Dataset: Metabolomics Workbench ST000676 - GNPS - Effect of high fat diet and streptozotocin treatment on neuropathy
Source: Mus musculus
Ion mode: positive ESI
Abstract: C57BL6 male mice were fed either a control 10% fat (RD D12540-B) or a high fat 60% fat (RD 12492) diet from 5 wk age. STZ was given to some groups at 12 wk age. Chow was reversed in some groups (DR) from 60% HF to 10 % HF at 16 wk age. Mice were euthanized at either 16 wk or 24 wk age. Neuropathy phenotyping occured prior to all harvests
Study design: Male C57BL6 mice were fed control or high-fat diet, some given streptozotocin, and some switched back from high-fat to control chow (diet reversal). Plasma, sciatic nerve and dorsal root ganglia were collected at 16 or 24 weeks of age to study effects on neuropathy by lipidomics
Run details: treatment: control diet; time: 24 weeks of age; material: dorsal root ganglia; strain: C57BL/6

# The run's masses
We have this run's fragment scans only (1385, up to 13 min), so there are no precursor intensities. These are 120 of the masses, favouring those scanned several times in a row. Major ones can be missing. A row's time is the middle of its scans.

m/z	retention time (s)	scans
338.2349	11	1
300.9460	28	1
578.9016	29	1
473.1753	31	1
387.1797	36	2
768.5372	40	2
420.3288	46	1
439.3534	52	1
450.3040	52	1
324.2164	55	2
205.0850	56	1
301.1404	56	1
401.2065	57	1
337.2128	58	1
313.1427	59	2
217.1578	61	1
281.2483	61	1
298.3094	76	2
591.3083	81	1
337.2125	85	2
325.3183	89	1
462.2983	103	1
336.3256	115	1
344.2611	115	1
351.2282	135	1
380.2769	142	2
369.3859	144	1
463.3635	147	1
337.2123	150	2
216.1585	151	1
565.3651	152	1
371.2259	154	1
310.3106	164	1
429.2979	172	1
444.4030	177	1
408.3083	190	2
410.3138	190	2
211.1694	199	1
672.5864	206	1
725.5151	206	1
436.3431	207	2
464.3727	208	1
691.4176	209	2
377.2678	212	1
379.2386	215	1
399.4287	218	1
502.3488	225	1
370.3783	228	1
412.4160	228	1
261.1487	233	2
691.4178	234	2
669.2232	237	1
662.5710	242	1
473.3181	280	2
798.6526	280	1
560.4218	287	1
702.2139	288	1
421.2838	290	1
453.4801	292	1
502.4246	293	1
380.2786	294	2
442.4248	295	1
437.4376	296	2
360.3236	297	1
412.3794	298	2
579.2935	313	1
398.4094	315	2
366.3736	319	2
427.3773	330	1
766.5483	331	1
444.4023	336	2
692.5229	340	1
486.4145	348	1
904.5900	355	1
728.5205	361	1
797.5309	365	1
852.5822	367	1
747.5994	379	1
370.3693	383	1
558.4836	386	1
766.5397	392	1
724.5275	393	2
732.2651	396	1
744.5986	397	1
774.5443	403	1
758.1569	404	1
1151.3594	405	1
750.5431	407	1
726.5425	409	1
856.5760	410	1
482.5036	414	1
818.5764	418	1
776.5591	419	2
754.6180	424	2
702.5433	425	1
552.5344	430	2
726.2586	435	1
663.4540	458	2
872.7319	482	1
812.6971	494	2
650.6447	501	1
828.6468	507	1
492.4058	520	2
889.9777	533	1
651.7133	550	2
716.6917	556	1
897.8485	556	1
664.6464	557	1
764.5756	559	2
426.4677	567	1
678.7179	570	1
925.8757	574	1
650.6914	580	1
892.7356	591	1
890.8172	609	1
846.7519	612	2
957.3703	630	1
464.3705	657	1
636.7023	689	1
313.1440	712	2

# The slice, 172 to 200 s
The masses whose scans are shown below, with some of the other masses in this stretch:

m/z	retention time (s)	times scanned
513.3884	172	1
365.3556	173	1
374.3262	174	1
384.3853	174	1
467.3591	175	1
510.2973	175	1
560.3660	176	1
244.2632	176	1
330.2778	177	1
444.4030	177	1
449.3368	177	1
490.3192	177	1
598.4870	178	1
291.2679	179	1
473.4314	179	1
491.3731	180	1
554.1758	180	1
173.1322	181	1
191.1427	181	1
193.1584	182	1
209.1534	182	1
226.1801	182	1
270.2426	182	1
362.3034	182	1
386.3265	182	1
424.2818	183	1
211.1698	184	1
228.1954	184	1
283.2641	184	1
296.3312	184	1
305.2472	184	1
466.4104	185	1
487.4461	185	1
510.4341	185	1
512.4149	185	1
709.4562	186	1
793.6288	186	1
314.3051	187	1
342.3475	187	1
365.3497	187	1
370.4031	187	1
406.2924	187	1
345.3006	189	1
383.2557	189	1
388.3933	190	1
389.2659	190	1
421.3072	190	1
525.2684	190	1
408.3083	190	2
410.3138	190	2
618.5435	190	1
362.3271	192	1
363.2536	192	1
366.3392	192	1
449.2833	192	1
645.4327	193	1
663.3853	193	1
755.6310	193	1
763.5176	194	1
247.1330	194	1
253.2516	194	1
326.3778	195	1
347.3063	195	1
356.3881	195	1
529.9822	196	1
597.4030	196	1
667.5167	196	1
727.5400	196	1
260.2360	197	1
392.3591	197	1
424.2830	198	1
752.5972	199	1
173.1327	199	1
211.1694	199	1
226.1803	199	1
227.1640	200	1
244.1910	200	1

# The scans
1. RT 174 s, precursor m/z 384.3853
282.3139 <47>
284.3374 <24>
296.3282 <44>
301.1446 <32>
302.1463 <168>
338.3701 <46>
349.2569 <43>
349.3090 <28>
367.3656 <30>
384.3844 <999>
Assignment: Ion formula probably C24H50NO2+.

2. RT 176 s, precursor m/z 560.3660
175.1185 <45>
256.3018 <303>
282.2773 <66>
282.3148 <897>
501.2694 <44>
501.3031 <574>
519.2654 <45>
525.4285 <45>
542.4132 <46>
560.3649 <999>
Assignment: C27H56NNaO7P+; most likely C27H56NO7P as [M+Na]+. No structure assigned. This scan alone may not settle the call.
Annotated peaks: 560.3649 C27H56NNaO7P+ precursor | 282.3148 C19H40N+ | 282.2773 C18H36NO+ | 256.3018 C17H38N+

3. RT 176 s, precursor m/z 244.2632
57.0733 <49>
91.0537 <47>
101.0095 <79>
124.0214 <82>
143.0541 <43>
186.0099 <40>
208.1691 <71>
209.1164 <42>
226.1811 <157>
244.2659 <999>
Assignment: Ion formula probably C15H34NO+.

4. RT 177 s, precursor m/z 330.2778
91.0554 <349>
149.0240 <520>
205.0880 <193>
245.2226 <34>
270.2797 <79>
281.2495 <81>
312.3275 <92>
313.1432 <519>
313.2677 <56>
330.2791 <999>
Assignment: Ion formula C20H37NNaO+; adduct and structure open. This ion alone may not settle the call.

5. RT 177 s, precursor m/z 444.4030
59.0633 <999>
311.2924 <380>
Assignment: Ion formula probably C26H54NO4+.

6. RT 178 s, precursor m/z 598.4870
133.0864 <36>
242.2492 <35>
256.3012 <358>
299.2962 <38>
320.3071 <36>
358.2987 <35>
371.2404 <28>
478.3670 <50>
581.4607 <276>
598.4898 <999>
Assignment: Ion formula probably C31H68NO9+.
Annotated peaks: 598.4898 C31H68NO9+ precursor | 581.4607 C31H65O9+ | 299.2962 C19H39O2+ | 256.3012 C17H38N+ | 242.2492 C15H32NO+

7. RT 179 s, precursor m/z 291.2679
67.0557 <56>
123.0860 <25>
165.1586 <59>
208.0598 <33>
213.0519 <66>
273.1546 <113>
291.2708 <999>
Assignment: Ion formula probably C20H35O+. This ion alone may not settle the call.

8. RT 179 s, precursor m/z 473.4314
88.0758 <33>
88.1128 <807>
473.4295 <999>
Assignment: Ranked ion formulas (unconfirmed): C27H57N2O4+, score 0.73. Under C27H57N2O4+: fragments: 88.1128 C5H14N+, 88.0758 C4H10NO+.

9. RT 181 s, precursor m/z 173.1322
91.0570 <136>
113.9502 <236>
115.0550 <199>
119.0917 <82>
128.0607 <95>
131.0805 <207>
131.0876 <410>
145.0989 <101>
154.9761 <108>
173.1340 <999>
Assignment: Ion formula probably C13H17+. This scan alone may not settle the call.

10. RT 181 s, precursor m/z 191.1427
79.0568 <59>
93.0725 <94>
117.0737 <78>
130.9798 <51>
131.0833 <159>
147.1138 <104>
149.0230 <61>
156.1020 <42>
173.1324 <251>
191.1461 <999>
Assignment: Mass differences fit H2O to 173.1324. Low-mass fragments fit 173.1324 C13H17+.

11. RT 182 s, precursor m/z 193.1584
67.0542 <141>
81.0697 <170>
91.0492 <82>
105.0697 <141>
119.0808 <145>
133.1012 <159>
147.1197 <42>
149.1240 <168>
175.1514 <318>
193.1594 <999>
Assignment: Ion formula C13H21O+; adduct and structure open. Possibly formed in the source.

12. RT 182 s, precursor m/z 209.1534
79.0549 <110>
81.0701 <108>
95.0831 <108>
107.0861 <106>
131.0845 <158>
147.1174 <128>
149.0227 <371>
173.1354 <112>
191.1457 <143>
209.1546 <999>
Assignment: Ion formula C13H21O2+; adduct and structure open.

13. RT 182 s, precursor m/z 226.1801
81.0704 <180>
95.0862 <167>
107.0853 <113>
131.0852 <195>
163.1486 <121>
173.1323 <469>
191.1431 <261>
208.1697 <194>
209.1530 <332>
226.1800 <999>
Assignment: Ion formula C13H24NO2+; adduct and structure open.
Annotated peaks: 226.1800 C13H24NO2+ precursor | 209.1530 C13H21O2+ | 208.1697 C13H22NO+ | 191.1431 C13H19O+ | 173.1323 C13H17+ | 163.1486 C12H19+ | 131.0852 C10H11+ | 107.0853 C8H11+ | 95.0862 C7H11+ | 81.0704 C6H9+

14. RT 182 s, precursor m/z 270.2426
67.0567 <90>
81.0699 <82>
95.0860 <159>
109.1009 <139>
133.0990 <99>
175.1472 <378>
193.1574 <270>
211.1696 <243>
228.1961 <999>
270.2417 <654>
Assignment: Ion formula C16H32NO2+; adduct and structure open.
Annotated peaks: 270.2417 C16H32NO2+ precursor | 228.1961 C13H26NO2+ | 211.1696 C13H23O2+ | 193.1574 C13H21O+ | 175.1472 C13H19+ | 109.1009 C8H13+ | 95.0860 C7H11+ | 81.0699 C6H9+

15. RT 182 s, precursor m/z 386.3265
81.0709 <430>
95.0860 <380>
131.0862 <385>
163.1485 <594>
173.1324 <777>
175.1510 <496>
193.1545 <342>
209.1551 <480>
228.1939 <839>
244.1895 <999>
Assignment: Low-mass fragments fit 173.1324 C13H17+, 163.1485 C12H19+, 131.0862 C10H11+, 95.0860 C7H11+, 81.0709 C6H9+.

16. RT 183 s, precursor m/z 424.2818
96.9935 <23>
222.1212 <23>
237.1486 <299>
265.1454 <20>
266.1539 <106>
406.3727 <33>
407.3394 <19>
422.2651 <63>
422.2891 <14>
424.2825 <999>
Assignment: Ranked ion formulas (unconfirmed): C20H43NO6P+, score 0.30.

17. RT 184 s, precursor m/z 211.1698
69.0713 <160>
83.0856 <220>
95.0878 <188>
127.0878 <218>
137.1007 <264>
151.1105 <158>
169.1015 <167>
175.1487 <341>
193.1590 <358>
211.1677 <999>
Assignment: C13H23O2+; most likely C13H22O2 as [M+H]+. No structure assigned.

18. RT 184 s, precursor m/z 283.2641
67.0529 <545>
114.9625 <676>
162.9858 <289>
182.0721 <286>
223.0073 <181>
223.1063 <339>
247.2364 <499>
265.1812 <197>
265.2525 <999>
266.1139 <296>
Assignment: Tentatively the lipid FA 18:1 (C18H34O2, [M+H]+).

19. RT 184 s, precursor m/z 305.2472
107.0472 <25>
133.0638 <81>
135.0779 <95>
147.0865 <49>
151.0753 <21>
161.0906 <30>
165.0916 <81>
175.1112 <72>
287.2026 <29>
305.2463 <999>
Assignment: Comes out with scan 18, and the two masses fit one molecule, C18H34O2, as [M+H]+ there and [M+Na]+ here. The ion is then C18H34NaO2+.

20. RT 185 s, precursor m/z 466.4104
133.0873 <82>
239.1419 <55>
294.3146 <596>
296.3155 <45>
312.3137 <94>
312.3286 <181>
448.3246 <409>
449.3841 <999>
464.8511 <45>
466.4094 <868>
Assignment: Ion formula C25H56NO6+; adduct and structure open. This scan alone may not settle the call.

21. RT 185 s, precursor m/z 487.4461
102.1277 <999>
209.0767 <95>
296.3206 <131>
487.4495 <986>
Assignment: Low-mass fragments fit 102.1277 C6H16N+. Ranked ion formulas (unconfirmed): C28H59N2O4+, score 0.14.

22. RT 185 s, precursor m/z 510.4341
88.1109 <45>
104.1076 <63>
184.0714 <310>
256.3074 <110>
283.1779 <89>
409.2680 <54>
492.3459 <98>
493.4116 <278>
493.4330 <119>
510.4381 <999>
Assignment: Low-mass fragments fit 104.1076 C5H14NO+, 88.1109 C5H14N+.

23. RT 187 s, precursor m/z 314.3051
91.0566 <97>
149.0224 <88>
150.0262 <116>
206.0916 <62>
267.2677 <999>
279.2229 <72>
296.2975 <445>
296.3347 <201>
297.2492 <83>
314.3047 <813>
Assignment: C19H40NO2+; most likely C19H39NO2 as [M+H]+. No structure assigned.
Annotated peaks: 314.3047 C19H40NO2+ precursor | 296.2975 C19H38NO+ | 267.2677 C18H35O+

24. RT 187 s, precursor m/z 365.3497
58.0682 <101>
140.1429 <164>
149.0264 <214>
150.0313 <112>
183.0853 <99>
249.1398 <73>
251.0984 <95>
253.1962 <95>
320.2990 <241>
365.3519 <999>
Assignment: Low-mass fragments fit 140.1429 C9H18N+.

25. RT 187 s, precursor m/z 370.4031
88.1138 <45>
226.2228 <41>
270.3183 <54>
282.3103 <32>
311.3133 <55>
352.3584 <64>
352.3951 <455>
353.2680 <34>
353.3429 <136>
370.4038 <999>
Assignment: Mass differences fit H2O to 352.3951. Ranked ion formulas (unconfirmed): C24H52NO+, score 0.29.

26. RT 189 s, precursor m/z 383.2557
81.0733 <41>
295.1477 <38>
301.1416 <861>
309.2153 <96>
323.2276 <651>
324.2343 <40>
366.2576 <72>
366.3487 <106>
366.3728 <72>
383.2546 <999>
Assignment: Ion formula C20H40KO4+; adduct and structure open. This ion alone may not settle the call.

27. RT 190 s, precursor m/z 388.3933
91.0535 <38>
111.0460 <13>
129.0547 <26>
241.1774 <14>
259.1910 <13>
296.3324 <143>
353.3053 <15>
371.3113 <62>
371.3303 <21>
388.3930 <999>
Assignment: Ion formula probably C27H50N+.
Annotated peaks: 388.3930 C27H50N+ precursor | 296.3324 C20H42N+ | 91.0535 C7H7+

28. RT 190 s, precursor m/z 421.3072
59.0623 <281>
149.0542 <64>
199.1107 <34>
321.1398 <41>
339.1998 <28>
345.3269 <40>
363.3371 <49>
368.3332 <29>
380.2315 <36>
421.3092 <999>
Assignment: Ion formula C27H42NaO2+; adduct and structure open. This ion alone may not settle the call.

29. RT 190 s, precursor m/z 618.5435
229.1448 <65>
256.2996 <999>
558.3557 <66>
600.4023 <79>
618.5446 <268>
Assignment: Ranked ion formulas (unconfirmed): C39H72NO4+, score 0.38.

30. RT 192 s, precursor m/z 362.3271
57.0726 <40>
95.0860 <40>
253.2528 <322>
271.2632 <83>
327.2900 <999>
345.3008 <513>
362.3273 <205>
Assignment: Likely the lipid MG 17:0 (C20H40O4, [M+NH4]+).
Annotated peaks: 362.3273 C20H44NO4+ precursor | 345.3008 C20H41O4+ | 327.2900 C20H39O3+ | 271.2632 C17H35O2+ | 253.2528 C17H33O+ | 95.0860 C7H11+

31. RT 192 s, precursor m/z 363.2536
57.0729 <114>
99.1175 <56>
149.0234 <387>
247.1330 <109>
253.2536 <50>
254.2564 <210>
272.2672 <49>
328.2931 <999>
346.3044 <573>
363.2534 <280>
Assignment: Ion formula probably C22H35O4+. Some main peaks are unassigned, so the spectrum may be mixed.

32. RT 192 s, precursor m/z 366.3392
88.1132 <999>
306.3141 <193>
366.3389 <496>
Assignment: Ion formula probably C23H44NO2+.
Annotated peaks: 366.3389 C23H44NO2+ precursor | 306.3141 C21H40N+ | 88.1132 C5H14N+

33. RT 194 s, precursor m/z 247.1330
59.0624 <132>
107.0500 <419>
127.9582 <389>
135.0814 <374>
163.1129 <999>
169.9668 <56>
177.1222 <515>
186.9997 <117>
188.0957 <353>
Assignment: Ion formula probably C15H19O3+.
Annotated peaks: 163.1129 C11H15O+ | 135.0814 C9H11O+ | 107.0500 C7H7O+

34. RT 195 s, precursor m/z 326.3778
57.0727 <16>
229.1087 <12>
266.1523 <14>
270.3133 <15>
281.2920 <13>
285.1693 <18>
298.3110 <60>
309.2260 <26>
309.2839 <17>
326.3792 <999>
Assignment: Ion formula probably C22H48N+. This spectrum alone may not be enough to confirm it.

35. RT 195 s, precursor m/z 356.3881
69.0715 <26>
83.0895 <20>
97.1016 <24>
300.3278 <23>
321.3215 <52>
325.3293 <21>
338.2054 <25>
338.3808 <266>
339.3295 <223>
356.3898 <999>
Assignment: C23H50NO+; most likely C23H49NO as [M+H]+. No structure assigned.

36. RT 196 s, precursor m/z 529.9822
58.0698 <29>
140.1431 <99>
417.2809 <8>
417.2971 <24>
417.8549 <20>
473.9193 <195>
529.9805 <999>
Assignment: Mass differences fit C4H8 to 473.9193. Low-mass fragments fit 140.1431 C9H18N+.

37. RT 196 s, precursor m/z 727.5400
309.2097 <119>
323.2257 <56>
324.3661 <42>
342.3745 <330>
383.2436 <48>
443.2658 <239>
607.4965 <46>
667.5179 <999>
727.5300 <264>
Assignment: Mass differences fit C2H4O2 to 667.5179. Ranked ion formulas (unconfirmed): C40H76N2O7P+, score 0.17.

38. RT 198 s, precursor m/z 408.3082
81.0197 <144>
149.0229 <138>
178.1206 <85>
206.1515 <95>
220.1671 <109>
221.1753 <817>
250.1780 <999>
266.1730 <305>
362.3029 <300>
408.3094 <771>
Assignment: Ion formula probably C24H42NO4+. This scan alone may not settle the call.
Annotated peaks: 408.3094 C24H42NO4+ precursor | 362.3029 C23H40NO2+ | 221.1753 C11H25O4+ | 149.0229 C8H5O3+

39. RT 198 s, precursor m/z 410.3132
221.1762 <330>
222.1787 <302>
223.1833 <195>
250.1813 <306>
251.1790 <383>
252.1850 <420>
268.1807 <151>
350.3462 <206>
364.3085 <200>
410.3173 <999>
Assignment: Mass differences fit CH2O2 to 364.3085.

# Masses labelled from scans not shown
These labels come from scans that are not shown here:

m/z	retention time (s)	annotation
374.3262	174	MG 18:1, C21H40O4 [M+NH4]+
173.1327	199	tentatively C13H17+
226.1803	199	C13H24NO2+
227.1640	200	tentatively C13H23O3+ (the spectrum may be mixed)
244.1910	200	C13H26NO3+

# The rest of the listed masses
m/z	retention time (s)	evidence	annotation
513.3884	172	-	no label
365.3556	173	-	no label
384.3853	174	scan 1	tentatively C24H50NO2+
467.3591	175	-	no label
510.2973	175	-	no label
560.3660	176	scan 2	probably C27H56NO7P [M+Na]+
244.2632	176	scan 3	tentatively C15H34NO+
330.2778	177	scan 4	probably C20H37NNaO+
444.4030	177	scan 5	tentatively C26H54NO4+
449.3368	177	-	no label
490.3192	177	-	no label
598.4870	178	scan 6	tentatively C31H68NO9+
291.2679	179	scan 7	tentatively C20H35O+
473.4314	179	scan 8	no label
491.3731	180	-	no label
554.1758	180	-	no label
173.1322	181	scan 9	tentatively C13H17+
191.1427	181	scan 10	no label
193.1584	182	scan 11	probably C13H21O+
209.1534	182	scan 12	probably C13H21O2+
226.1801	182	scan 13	C13H24NO2+
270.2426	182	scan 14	C16H32NO2+
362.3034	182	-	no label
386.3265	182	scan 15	no label
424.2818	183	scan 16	no label
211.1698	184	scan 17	probably C13H22O2 [M+H]+
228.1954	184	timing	probably [M+NH4]+ of the molecule that gives 211.1698 (C13H22O2)
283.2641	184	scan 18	tentatively FA 18:1, C18H34O2 [M+H]+
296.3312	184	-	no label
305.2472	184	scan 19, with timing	probably [M+Na]+ of the molecule that gives 283.2641 (tentatively FA 18:1)
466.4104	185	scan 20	probably C25H56NO6+
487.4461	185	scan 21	no label
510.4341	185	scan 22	no label
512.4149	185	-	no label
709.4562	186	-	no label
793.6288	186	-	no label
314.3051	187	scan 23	probably C19H39NO2 [M+H]+
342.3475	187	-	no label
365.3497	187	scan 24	no label
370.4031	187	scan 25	no label
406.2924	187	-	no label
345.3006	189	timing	probably [M+H]+ of the molecule that gives 362.3271 (likely MG 17:0)
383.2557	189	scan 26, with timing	probably [M+K]+ of the molecule that gives 362.3271 (likely MG 17:0)
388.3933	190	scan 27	tentatively C27H50N+
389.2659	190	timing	probably [M+2Na-H]+ of the molecule that gives 362.3271 (likely MG 17:0)
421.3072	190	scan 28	probably C27H42NaO2+
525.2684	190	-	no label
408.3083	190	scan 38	tentatively C24H42NO4+
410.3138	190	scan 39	no label
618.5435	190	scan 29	no label
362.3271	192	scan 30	likely MG 17:0, C20H40O4 [M+NH4]+
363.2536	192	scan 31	tentatively C22H35O4+ (the spectrum may be mixed)
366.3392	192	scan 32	tentatively C23H44NO2+
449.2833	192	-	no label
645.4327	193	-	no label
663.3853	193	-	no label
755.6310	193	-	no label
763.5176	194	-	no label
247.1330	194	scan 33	tentatively C15H19O3+
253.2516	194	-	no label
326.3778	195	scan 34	tentatively C22H48N+
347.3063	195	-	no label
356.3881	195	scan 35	probably C23H49NO [M+H]+
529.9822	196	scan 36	no label
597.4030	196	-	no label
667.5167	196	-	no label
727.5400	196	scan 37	no label
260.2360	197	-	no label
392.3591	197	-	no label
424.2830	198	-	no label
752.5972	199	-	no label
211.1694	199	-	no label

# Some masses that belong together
- At 184 s, 2 masses probably come from one molecule, C13H22O2: 211.1698 [M+H]+ and 228.1954 [M+NH4]+.
- At 184 s, 2 masses probably come from one molecule, tentatively FA 18:1 (C18H34O2): 283.2641 [M+H]+ and 305.2472 [M+Na]+.
- At 192 s, 4 masses probably come from one molecule, likely MG 17:0 (C20H40O4): 362.3271 [M+NH4]+, 345.3006 [M+H]+, 383.2557 [M+K]+ and 389.2659 [M+2Na-H]+.